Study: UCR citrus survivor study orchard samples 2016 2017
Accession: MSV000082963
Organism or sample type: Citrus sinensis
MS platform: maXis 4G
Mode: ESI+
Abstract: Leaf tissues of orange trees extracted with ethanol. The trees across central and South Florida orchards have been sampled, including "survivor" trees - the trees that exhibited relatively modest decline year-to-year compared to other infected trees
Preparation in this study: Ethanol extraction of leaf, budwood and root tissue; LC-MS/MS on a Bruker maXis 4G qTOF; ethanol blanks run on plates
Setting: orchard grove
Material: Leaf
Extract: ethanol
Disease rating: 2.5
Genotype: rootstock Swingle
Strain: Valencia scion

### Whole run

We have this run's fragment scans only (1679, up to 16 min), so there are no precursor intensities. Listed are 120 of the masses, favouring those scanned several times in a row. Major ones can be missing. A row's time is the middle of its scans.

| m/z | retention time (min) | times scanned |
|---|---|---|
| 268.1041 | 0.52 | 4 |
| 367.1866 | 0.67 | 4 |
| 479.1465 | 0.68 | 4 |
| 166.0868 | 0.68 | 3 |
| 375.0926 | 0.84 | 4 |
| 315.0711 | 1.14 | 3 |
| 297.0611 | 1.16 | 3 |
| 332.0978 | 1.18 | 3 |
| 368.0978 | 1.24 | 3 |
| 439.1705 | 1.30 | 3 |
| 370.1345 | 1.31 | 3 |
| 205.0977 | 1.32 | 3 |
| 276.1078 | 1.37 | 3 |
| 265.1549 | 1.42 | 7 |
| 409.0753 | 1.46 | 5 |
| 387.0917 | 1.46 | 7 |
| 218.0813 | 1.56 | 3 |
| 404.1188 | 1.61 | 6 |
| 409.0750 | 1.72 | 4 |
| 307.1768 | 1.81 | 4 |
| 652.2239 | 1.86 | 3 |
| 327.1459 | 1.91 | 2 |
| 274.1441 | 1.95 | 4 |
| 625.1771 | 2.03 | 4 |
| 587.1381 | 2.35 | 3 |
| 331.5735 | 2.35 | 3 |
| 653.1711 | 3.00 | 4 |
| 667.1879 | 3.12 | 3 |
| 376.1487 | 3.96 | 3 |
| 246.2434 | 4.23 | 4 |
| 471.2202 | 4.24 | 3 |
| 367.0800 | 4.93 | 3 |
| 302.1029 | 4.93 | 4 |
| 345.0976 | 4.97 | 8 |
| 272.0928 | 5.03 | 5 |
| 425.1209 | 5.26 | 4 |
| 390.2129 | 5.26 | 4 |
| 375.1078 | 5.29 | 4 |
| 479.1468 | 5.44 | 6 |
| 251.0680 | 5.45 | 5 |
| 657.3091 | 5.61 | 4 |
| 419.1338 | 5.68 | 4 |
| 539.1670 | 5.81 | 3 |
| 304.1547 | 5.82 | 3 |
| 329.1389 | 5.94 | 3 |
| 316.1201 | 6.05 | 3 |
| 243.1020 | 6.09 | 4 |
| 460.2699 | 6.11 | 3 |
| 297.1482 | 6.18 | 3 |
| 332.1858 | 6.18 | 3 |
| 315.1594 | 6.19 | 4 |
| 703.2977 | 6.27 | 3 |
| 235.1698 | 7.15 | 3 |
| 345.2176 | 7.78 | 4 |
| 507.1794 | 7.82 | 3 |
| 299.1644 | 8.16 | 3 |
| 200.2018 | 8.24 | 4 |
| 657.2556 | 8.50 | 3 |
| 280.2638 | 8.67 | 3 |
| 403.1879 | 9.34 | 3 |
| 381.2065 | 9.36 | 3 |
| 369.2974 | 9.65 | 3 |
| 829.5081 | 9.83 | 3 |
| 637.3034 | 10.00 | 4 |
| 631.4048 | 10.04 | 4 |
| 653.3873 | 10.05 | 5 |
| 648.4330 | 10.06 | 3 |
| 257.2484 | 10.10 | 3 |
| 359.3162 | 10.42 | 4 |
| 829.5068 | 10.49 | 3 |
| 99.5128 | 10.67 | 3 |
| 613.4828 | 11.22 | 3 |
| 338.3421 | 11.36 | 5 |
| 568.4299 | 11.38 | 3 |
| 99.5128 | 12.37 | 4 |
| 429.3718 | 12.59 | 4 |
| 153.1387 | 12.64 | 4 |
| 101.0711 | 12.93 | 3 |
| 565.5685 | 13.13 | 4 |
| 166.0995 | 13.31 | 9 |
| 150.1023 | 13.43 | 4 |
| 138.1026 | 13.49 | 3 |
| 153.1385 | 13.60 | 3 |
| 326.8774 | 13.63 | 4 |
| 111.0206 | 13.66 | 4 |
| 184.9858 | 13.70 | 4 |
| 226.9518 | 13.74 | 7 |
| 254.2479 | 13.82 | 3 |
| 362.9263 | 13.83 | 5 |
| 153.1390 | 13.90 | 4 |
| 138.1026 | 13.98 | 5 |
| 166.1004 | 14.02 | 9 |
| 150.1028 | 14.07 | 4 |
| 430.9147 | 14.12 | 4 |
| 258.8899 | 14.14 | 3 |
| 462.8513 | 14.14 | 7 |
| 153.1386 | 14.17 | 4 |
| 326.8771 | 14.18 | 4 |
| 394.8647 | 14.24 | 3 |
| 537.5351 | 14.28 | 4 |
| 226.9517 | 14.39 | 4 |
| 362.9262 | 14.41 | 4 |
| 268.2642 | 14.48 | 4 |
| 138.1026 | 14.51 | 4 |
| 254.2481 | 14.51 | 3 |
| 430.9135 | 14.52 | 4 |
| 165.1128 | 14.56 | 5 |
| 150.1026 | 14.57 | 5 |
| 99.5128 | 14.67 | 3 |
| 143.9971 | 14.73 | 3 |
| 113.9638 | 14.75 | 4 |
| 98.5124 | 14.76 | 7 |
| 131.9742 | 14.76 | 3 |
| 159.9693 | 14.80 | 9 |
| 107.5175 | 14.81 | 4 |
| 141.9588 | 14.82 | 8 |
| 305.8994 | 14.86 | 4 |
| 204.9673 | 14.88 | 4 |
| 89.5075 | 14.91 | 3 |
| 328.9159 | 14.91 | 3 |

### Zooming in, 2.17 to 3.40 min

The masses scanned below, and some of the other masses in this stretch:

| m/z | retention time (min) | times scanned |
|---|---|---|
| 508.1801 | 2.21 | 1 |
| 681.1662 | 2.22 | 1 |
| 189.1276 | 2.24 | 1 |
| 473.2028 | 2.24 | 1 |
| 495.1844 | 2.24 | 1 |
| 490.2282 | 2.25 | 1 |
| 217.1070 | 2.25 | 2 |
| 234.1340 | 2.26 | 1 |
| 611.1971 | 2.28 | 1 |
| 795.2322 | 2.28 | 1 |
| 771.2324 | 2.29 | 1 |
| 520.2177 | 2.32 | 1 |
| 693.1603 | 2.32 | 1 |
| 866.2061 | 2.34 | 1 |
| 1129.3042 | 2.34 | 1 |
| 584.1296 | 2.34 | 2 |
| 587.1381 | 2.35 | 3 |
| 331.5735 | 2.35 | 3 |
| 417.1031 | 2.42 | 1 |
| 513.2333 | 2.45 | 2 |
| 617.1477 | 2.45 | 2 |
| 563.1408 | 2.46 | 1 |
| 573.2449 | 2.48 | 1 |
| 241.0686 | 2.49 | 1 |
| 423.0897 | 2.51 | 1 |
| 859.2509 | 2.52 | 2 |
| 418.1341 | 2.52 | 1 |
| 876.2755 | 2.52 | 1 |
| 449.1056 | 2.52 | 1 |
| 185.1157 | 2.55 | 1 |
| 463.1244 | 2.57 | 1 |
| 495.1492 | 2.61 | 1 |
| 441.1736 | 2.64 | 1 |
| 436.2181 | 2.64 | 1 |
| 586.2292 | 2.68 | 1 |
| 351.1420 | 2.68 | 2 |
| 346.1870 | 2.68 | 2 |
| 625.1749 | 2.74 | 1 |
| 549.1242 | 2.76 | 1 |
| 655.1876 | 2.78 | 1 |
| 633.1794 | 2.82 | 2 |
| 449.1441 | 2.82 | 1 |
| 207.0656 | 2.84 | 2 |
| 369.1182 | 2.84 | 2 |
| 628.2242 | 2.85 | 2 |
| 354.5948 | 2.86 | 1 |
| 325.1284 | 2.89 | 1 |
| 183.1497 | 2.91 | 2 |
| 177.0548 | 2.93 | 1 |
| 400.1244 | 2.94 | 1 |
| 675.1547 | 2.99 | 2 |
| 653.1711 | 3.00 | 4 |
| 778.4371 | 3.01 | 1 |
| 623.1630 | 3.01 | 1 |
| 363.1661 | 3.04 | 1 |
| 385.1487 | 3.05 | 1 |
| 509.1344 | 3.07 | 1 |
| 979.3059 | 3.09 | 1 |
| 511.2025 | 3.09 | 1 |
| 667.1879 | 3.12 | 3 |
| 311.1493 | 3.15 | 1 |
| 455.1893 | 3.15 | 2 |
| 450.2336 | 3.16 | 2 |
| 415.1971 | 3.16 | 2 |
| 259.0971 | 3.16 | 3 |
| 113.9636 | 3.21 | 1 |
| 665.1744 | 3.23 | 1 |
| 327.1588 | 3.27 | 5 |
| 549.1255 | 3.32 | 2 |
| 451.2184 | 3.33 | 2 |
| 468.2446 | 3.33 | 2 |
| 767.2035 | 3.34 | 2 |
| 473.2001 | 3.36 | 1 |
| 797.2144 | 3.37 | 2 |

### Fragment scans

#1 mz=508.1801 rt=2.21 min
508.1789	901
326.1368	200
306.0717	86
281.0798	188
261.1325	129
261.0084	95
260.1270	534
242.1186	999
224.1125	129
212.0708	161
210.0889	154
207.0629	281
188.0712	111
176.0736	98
No confident match or formula.

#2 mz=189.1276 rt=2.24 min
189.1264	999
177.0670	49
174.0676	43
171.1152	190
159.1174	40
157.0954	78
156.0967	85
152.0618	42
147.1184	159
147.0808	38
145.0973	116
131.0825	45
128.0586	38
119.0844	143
Composition C13H17O+; not identified further. A better scan would help confirm this.

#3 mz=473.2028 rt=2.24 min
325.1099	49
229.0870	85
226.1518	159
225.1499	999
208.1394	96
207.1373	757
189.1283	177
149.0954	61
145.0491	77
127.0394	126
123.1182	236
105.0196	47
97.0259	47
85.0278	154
Composition C22H33O11+; not identified further. A better scan would help confirm this.
Assigned peaks: 229.0870 = C14H13O3+ | 225.1499 = C13H21O3+ | 189.1283 = C13H17O+ | 149.0954 = C10H13O+ | 145.0491 = C6H9O4+ | 127.0394 = C6H7O3+ | 85.0278 = C4H5O2+

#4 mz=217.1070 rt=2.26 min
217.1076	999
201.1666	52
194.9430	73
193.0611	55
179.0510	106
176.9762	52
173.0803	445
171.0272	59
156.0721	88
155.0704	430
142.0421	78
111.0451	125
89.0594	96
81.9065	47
Best ion formula, uncertain: C10H17O5+.
Assigned peaks: 217.1076 = C10H17O5+ (precursor) | 173.0803 = C8H13O4+ loss of C2H4O | 155.0704 = C8H11O3+ loss of C2H6O2 | 111.0451 = C6H7O2+ | 89.0594 = C4H9O2+

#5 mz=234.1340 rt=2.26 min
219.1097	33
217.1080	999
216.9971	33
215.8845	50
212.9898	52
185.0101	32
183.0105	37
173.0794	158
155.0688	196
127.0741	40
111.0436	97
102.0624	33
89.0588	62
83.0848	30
Tentatively Lactone G (AA-DEG), O=C1CCCCC(=O)OCCOCCO1 (C10H16O5, [M+NH4]+). The call may need more than this one scan.
Ranked candidates for C10H16O5 [M+NH4]+: Lactone G (AA-DEG), O=C1CCCCC(=O)OCCOCCO1 0.59 | other 0.41
Assigned peaks: 217.1080 = C10H17O5+ loss of NH3 | 111.0436 = C6H7O2+

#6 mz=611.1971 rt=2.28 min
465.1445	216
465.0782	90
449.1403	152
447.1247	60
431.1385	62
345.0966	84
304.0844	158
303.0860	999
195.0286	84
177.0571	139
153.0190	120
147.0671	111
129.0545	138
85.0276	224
Tentatively Hesperidin, COc1ccc(C2CC(=O)c3c(O)cc(OC4OC(COC5OC(C)C(O)C(O)C5O)C(O)C(O)C4O)cc3O2)cc1O or a related isomer (C28H34O15, [M+H]+). A better scan would help confirm this.
Assigned peaks: 345.0966 = C18H17O7+ | 303.0860 = C16H15O6+ | 195.0286 = C9H7O5+ | 153.0190 = C7H5O4+ | 129.0545 = C6H9O3+ | 85.0276 = C4H5O2+

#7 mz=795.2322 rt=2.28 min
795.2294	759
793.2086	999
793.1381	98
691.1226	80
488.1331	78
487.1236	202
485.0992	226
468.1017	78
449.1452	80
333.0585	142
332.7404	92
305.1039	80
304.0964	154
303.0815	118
Best ion formula, uncertain: C34H44NaO20+.

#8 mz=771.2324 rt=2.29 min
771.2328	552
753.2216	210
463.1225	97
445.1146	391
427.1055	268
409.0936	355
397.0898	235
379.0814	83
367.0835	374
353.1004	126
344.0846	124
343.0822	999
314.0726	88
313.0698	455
Tentatively 7-O-[alpha-rhamnosyl-(1->2)-glucosyl]isoscoparin, COc1cc(-c2cc(=O)c3c(O)c(C4OC(CO)C(O)C(O)C4O)c(OC4OC(CO)C(O)C(O)C4OC4OC(C)C(O)C(O)C4O)cc3o2)ccc1O or a related isomer (C34H42O20, [M+H]+). Class: Flavonoids.
Assigned peaks: 771.2328 = C34H43O20+ (precursor) | 445.1146 = C22H21O10+ | 409.0936 = C22H17O8+ | 379.0814 = C21H15O7+ | 367.0835 = C20H15O7+ | 343.0822 = C18H15O7+

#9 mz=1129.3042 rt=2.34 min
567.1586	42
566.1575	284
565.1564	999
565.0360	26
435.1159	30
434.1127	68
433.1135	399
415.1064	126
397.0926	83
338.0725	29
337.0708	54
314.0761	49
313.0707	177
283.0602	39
Composition C52H57O28+; not identified further. Much of the strong signal is not assigned to this ion.

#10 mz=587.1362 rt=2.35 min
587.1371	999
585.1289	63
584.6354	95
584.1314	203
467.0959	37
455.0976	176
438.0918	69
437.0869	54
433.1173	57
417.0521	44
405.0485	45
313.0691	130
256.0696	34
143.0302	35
Ion C26H28NaO14+, likely [M+Na]+ of C26H28O14; structure open.

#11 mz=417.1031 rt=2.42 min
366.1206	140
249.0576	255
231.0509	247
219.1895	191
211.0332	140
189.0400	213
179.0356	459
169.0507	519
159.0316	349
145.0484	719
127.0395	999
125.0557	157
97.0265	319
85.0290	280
Composition C17H21O12+; not identified further. A better scan would help confirm this.

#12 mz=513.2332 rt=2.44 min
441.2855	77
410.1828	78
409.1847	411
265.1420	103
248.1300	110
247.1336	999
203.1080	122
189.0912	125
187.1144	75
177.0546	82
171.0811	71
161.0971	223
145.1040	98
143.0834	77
Best ion formula, uncertain: C25H37O11+.
Assigned peaks: 247.1336 = C15H19O3+ | 203.1080 = C13H15O2+ | 189.0912 = C12H13O2+ | 177.0546 = C10H9O3+ | 171.0811 = C12H11O+ | 161.0971 = C11H13O+

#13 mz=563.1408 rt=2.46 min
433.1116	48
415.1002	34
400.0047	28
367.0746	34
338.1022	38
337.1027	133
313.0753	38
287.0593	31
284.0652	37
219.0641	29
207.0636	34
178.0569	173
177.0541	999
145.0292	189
Ion C26H27O14+, likely [M+H]+ of C26H26O14; structure open. A better scan would help confirm this.
Ranked candidates for C26H26O14 [M+H]+: COc1cc(C=CC(=O)C(O)(C(=O)O)C(O)(C(=O)O)C(=O)C=Cc2cc(OC)c(O)c(OC)c2)cc(OC)c1O 0.08 | COc1cc(C=CC(=O)OC(C(=O)O)C(OC(=O)C=Cc2cc(OC)c(O)c(OC)c2)C(=O)O)cc(OC)c1O (in silico) 0.07 | other 0.85
Assigned peaks: 177.0541 = C10H9O3+ | 145.0292 = C9H5O2+

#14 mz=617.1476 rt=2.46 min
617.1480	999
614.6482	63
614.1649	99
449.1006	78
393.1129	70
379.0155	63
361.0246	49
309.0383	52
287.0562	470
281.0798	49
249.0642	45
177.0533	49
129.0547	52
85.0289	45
Tentatively Veronicastroside, CC1OC(OC2C(Oc3cc(O)c4c(=O)cc(-c5ccc(O)c(O)c5)oc4c3)OC(CO)C(O)C2O)C(O)C(O)C1O or a related isomer (C27H30O15, [M+Na]+). Class: Flavonoids.
Ranked candidates for C27H30O15 [M+Na]+: Veronicastroside, CC1OC(OC2C(Oc3cc(O)c4c(=O)cc(-c5ccc(O)c(O)c5)oc4c3)OC(CO)C(O)C2O)C(O)C(O)C1O 0.25 | CC1OC(OCC2OC(Oc3c(-c4ccc(O)c(O)c4)oc4cccc(O)c4c3=O)C(O)C(O)C2O)C(O)C(O)C1O 0.05 | Luteolin 7-rutinoside, CC1OC(OCC2OC(Oc3cc(O)c4c(=O)cc(-c5ccc(O)c(O)c5)oc4c3)C(O)C(O)C2O)C(O)C(O)C1O 0.05 | other 0.65
Assigned peaks: 617.1480 = C27H30NaO15+ (precursor) | 393.1129 = C26H17O4+ | 379.0155 = C12H11O14+ | 309.0383 = C15H10NaO6+ | 287.0562 = C15H11O6+ | 281.0798 = C15H14NaO4+ | 177.0533 = C8H10NaO3+ | 129.0547 = C6H9O3+ | 85.0289 = C4H5O2+

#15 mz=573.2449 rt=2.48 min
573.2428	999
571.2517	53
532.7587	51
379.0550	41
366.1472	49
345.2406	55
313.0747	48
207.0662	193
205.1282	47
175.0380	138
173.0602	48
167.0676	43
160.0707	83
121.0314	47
Best ion formula, uncertain: C29H37N2O10+. A better scan would help confirm this.

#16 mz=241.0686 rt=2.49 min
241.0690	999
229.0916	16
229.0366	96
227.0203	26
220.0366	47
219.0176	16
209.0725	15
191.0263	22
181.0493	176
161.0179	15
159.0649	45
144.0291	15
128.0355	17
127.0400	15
Tentatively triacetin, CC(=O)OCC(COC(C)=O)OC(C)=O (C9H14O6, [M+Na]+).
Ranked candidates for C9H14O6 [M+Na]+: triacetin, CC(=O)OCC(COC(C)=O)OC(C)=O 0.58 | other 0.42
Assigned peaks: 241.0690 = C9H14NaO6+ (precursor) | 181.0493 = C9H9O4+ | 159.0649 = C7H11O4+ loss of C2H3NaO2 | 127.0400 = C6H7O3+

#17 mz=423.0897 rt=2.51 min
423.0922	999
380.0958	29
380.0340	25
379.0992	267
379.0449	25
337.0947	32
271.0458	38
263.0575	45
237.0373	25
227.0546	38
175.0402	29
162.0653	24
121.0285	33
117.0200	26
Best ion formula, uncertain: C17H20NaO11+.

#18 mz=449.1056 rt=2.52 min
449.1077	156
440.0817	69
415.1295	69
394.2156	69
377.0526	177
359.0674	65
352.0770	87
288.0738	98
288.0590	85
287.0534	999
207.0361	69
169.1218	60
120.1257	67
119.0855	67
Best ion formula, uncertain: C19H22NaO11+.
Assigned peaks: 449.1077 = C19H22NaO11+ (precursor) | 287.0534 = C13H12NaO6+ | 169.1218 = C10H17O2+ | 119.0855 = C9H11+

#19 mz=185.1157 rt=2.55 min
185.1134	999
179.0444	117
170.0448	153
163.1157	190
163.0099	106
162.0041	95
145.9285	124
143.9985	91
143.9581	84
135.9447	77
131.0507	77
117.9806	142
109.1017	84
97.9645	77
No annotation.

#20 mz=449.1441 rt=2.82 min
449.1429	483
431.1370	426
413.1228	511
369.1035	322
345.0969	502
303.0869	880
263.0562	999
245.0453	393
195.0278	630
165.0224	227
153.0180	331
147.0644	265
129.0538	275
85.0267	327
Composition C22H25O10+; not identified further.

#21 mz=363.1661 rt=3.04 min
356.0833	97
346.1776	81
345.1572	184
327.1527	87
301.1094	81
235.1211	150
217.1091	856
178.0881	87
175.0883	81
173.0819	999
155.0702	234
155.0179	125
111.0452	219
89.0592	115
Neutral losses: C6H10O4 to 217.1091. Tentative formulas, best first: C17H23N4O5+, score 0.21.

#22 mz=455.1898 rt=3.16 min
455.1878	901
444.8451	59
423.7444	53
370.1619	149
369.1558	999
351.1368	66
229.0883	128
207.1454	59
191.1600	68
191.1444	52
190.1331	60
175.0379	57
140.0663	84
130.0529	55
Ion C20H32NaO10+, likely [M+Na]+ of C20H32O10; structure open. A better scan would help confirm this.
Assigned peaks: 455.1878 = C20H32NaO10+ (precursor) | 369.1558 = C18H25O8+ | 191.1444 = C13H19O+ | 175.0379 = C8H8NaO3+

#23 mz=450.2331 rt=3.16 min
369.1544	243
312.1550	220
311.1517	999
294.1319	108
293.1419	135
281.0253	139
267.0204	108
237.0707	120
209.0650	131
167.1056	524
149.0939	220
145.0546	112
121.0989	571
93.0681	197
Elutes with scan 22, and the two masses fit one molecule, C20H32O10, as [M+Na]+ there and [M+NH4]+ here. So this ion is probably C20H36NO10+.

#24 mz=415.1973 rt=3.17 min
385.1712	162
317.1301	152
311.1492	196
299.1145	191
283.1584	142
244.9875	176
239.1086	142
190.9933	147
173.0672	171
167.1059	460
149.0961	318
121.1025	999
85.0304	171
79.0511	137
Composition C20H31O9+; not identified further. A better scan would help confirm this.

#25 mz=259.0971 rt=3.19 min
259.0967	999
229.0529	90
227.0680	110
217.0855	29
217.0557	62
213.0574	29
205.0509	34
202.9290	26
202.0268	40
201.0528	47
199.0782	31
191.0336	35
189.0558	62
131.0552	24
Composition C15H15O4+; not identified further.

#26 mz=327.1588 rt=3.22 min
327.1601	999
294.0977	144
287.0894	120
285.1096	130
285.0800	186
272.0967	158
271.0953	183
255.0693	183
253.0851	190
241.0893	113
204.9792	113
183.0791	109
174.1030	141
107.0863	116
Best ion formula, uncertain: C20H23O4+. A better scan would help confirm this.

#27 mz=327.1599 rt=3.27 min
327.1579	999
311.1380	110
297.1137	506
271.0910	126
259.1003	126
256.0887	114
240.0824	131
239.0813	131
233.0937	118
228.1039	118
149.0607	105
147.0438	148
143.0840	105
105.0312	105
Ion C20H23O4+, likely [M+H]+ of C20H22O4; structure open.

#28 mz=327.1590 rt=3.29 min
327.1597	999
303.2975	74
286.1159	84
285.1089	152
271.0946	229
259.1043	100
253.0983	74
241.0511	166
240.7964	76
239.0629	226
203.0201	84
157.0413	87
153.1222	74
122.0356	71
Composition C20H23O4+; not identified further. A better scan would help confirm this.

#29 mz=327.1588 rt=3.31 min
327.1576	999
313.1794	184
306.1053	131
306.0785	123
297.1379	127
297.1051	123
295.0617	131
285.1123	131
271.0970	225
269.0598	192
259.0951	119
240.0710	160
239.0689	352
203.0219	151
Neutral losses: C3H6 to 285.1123, C4H8 to 271.0970.

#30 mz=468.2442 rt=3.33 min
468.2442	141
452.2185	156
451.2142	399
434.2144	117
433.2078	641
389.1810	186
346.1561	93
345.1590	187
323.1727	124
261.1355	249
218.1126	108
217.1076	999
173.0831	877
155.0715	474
Best ion formula, uncertain: C20H38NO11+. This ion alone may not settle the call.
Assigned peaks: 468.2442 = C20H38NO11+ (precursor) | 434.2144 = C20H34O10+• | 433.2078 = C20H33O10+ loss of H2O + NH3 | 389.1810 = C18H29O9+ | 323.1727 = C17H25NO5+• | 217.1076 = C10H17O5+ | 173.0831 = C11H11NO+• | 155.0715 = C8H11O3+

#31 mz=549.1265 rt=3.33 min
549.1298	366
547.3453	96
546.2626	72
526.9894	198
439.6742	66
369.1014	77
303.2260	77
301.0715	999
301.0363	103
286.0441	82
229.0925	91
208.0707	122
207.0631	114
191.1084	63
Composition C25H25O14+; not identified further. A better scan would help confirm this.
Ranked candidates for C25H24O14 [M+H]+: COc1c(OC2OC(COC(=O)CC(=O)O)C(O)C(O)C2O)cc2occ(-c3ccc(O)cc3)c(=O)c2c1O 0.15 | COc1c(OC2OC(COC(=O)CC(=O)O)C(O)C(O)C2O)cc2oc(-c3ccc(O)cc3)cc(=O)c2c1O 0.15 | Chrysoeriol 7-O-(6''-malonyl-glucoside), COc1cc(-c2cc(=O)c3c(O)cc(OC4OC(COC(=O)CC(=O)O)C(O)C(O)C4O)cc3o2)ccc1O 0.09 | Luteolin 4'-methyl ether 7-(6''-malonylglucoside), COc1ccc(-c2cc(=O)c3c(O)cc(OC4OC(COC(=O)CC(=O)O)C(O)C(O)C4O)cc3o2)cc1O 0.03 | other 0.58
Assigned peaks: 549.1298 = C25H25O14+ (precursor) | 301.0715 = C16H13O6+

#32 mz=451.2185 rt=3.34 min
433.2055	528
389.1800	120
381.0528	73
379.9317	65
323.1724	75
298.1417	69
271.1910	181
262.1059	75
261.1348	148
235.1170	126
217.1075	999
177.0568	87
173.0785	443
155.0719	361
Best ion formula, uncertain: C20H35O11+.

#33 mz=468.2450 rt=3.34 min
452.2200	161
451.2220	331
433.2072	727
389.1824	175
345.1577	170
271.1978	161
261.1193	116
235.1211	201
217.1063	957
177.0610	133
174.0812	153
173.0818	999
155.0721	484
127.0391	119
Best ion formula, uncertain: C20H38NO11+. This ion alone may not settle the call.

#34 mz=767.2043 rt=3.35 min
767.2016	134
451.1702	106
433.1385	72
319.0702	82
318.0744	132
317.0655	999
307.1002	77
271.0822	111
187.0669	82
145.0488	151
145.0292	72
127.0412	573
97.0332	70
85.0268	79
Ion C34H39O20+, likely [M+H]+ of C34H38O20; structure open. A better scan would help confirm this.
Ranked candidates for C34H38O20 [M+H]+: COc1cc(-c2oc3cc(O)cc(O)c3c(=O)c2OC2OC(COC(=O)CC(C)(O)CC(=O)O)C(O)C(O)C2OC2OC(C)C(=O)C(O)C2O)ccc1O (in silico) 0.10 | other 0.90
Assigned peaks: 767.2016 = C34H39O20+ (precursor) | 318.0744 = C16H14O7+• | 317.0655 = C16H13O7+ | 271.0822 = C12H15O7+ | 145.0292 = C9H5O2+

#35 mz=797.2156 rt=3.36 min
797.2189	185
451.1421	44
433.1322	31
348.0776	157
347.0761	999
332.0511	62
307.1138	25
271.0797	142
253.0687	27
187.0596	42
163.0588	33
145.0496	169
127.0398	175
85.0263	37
Ion C35H41O21+, likely [M+H]+ of C35H40O21; structure open.
Assigned peaks: 797.2189 = C35H41O21+ (precursor) | 347.0761 = C17H15O8+ | 187.0596 = C8H11O5+ | 145.0496 = C6H9O4+ | 127.0398 = C6H7O3+

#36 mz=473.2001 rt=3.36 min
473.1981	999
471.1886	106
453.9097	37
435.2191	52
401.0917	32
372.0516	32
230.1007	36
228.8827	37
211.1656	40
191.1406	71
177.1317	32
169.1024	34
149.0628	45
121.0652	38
Composition C20H34NaO11+; not identified further. This ion alone may not settle the call.

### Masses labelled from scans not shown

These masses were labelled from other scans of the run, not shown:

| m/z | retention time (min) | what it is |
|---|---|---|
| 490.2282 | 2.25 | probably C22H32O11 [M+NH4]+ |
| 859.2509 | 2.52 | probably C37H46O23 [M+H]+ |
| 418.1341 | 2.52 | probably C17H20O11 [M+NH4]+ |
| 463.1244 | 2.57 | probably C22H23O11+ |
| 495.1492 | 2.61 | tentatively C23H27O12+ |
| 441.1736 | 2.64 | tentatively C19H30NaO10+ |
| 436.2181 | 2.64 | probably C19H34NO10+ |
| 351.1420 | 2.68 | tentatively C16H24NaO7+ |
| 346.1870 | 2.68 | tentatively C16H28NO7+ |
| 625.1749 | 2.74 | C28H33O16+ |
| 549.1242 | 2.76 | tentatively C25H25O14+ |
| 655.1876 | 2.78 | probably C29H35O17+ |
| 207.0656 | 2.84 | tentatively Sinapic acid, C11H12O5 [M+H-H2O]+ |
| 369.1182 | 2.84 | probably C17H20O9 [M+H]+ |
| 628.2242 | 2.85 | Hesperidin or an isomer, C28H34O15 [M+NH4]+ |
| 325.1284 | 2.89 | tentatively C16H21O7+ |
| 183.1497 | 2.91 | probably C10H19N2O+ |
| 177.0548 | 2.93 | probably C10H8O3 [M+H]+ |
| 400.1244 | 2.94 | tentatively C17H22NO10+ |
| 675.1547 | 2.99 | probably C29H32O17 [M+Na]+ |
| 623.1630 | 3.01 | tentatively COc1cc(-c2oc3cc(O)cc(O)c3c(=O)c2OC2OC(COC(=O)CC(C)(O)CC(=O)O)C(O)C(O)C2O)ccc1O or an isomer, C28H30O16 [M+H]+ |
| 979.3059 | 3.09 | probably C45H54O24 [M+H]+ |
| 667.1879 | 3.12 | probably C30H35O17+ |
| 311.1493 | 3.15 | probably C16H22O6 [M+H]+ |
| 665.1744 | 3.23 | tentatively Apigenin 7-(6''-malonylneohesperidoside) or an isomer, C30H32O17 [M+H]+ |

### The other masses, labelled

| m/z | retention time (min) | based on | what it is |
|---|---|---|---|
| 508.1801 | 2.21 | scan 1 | not assigned |
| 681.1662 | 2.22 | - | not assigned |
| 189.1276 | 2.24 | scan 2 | probably C13H17O+ |
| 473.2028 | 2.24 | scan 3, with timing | probably [M+H]+ of the molecule that gives 490.2282 (C22H32O11) |
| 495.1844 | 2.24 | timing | probably [M+Na]+ of the molecule that gives 490.2282 (C22H32O11) |
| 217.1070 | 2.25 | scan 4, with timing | probably [M+H]+ of the molecule that gives 234.1340 (tentatively Lactone G (AA-DEG)), usually a lab contaminant |
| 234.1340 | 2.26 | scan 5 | tentatively Lactone G (AA-DEG), C10H16O5 [M+NH4]+, usually a lab contaminant |
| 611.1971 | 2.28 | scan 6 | tentatively Hesperidin or an isomer, C28H34O15 [M+H]+ |
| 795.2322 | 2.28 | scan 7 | tentatively C34H44NaO20+ |
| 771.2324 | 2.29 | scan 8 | tentatively 7-O-[alpha-rhamnosyl-(1->2)-glucosyl]isoscoparin or an isomer, C34H42O20 [M+H]+ |
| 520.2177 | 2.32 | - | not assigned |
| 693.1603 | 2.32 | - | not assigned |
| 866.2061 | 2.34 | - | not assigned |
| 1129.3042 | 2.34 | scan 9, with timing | probably [2M+H]+ of the molecule that gives 587.1381 (C26H28O14) |
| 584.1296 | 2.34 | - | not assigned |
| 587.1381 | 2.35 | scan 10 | probably C26H28O14 [M+Na]+ |
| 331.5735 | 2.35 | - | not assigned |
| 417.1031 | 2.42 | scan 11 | probably C17H21O12+ |
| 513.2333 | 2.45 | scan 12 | tentatively C25H37O11+ |
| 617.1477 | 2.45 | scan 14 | tentatively Veronicastroside or an isomer, C27H30O15 [M+Na]+ |
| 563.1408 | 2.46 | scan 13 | probably C26H26O14 [M+H]+ |
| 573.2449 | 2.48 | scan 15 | tentatively C29H37N2O10+ |
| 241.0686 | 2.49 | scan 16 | tentatively triacetin, C9H14O6 [M+Na]+ |
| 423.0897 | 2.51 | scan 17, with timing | probably [M+Na]+ of the molecule that gives 418.1341 (C17H20O11) |
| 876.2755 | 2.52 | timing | probably [M+NH4]+ of the molecule that gives 859.2509 (C37H46O23) |
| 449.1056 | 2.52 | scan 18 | tentatively C19H22NaO11+ |
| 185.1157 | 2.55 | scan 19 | not assigned |
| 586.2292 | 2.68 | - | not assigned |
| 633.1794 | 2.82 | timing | probably [M+Na]+ of the molecule that gives 628.2242 (Hesperidin or an isomer) |
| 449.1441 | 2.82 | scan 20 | probably C22H25O10+ |
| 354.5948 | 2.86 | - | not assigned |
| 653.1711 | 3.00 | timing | probably [M+H]+ of the molecule that gives 675.1547 (C29H32O17) |
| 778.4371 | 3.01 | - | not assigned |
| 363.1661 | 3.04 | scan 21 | not assigned |
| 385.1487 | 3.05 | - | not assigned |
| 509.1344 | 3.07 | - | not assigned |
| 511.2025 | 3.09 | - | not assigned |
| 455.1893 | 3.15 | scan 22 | probably C20H32O10 [M+Na]+ |
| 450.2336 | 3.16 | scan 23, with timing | probably [M+NH4]+ of the molecule that gives 455.1893 (C20H32O10) |
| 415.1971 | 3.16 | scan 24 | probably C20H31O9+ |
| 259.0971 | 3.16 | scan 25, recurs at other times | probably C15H15O4+ (perhaps background, or a peak's tail) |
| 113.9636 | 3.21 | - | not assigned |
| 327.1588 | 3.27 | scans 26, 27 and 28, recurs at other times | probably C20H22O4 [M+H]+ (perhaps background, or a peak's tail) |
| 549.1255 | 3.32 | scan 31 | probably C25H25O14+ |
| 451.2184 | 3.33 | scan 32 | tentatively C20H35O11+ |
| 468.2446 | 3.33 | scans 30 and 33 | tentatively C20H38NO11+ |
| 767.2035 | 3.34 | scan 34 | probably C34H38O20 [M+H]+ |
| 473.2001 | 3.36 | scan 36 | probably C20H34NaO11+ |
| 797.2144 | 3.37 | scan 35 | probably C35H40O21 [M+H]+ |

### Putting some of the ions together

- At 2.25 min, 3 masses probably come from one molecule, C22H32O11: 490.2282 [M+NH4]+, 473.2028 [M+H]+ and 495.1844 [M+Na]+.
- At 2.26 min, 2 masses probably come from one molecule, tentatively Lactone G (AA-DEG) (C10H16O5), usually a lab contaminant: 234.1340 [M+NH4]+ and 217.1070 [M+H]+.
- At 2.35 min, 2 masses probably come from one molecule, C26H28O14: 587.1381 [M+Na]+ and 1129.3042 [2M+H]+.
- At 2.52 min, 2 masses probably come from one molecule, C37H46O23: 859.2509 [M+H]+ and 876.2755 [M+NH4]+.
- At 2.52 min, 2 masses probably come from one molecule, C17H20O11: 418.1341 [M+NH4]+ and 423.0897 [M+Na]+.
- At 2.85 min, 2 masses probably come from one molecule, Hesperidin or an isomer (C28H34O15): 628.2242 [M+NH4]+ and 633.1794 [M+Na]+.
- At 2.99 min, 2 masses probably come from one molecule, C29H32O17: 675.1547 [M+Na]+ and 653.1711 [M+H]+.
- At 3.15 min, 2 masses probably come from one molecule, C20H32O10: 455.1893 [M+Na]+ and 450.2336 [M+NH4]+.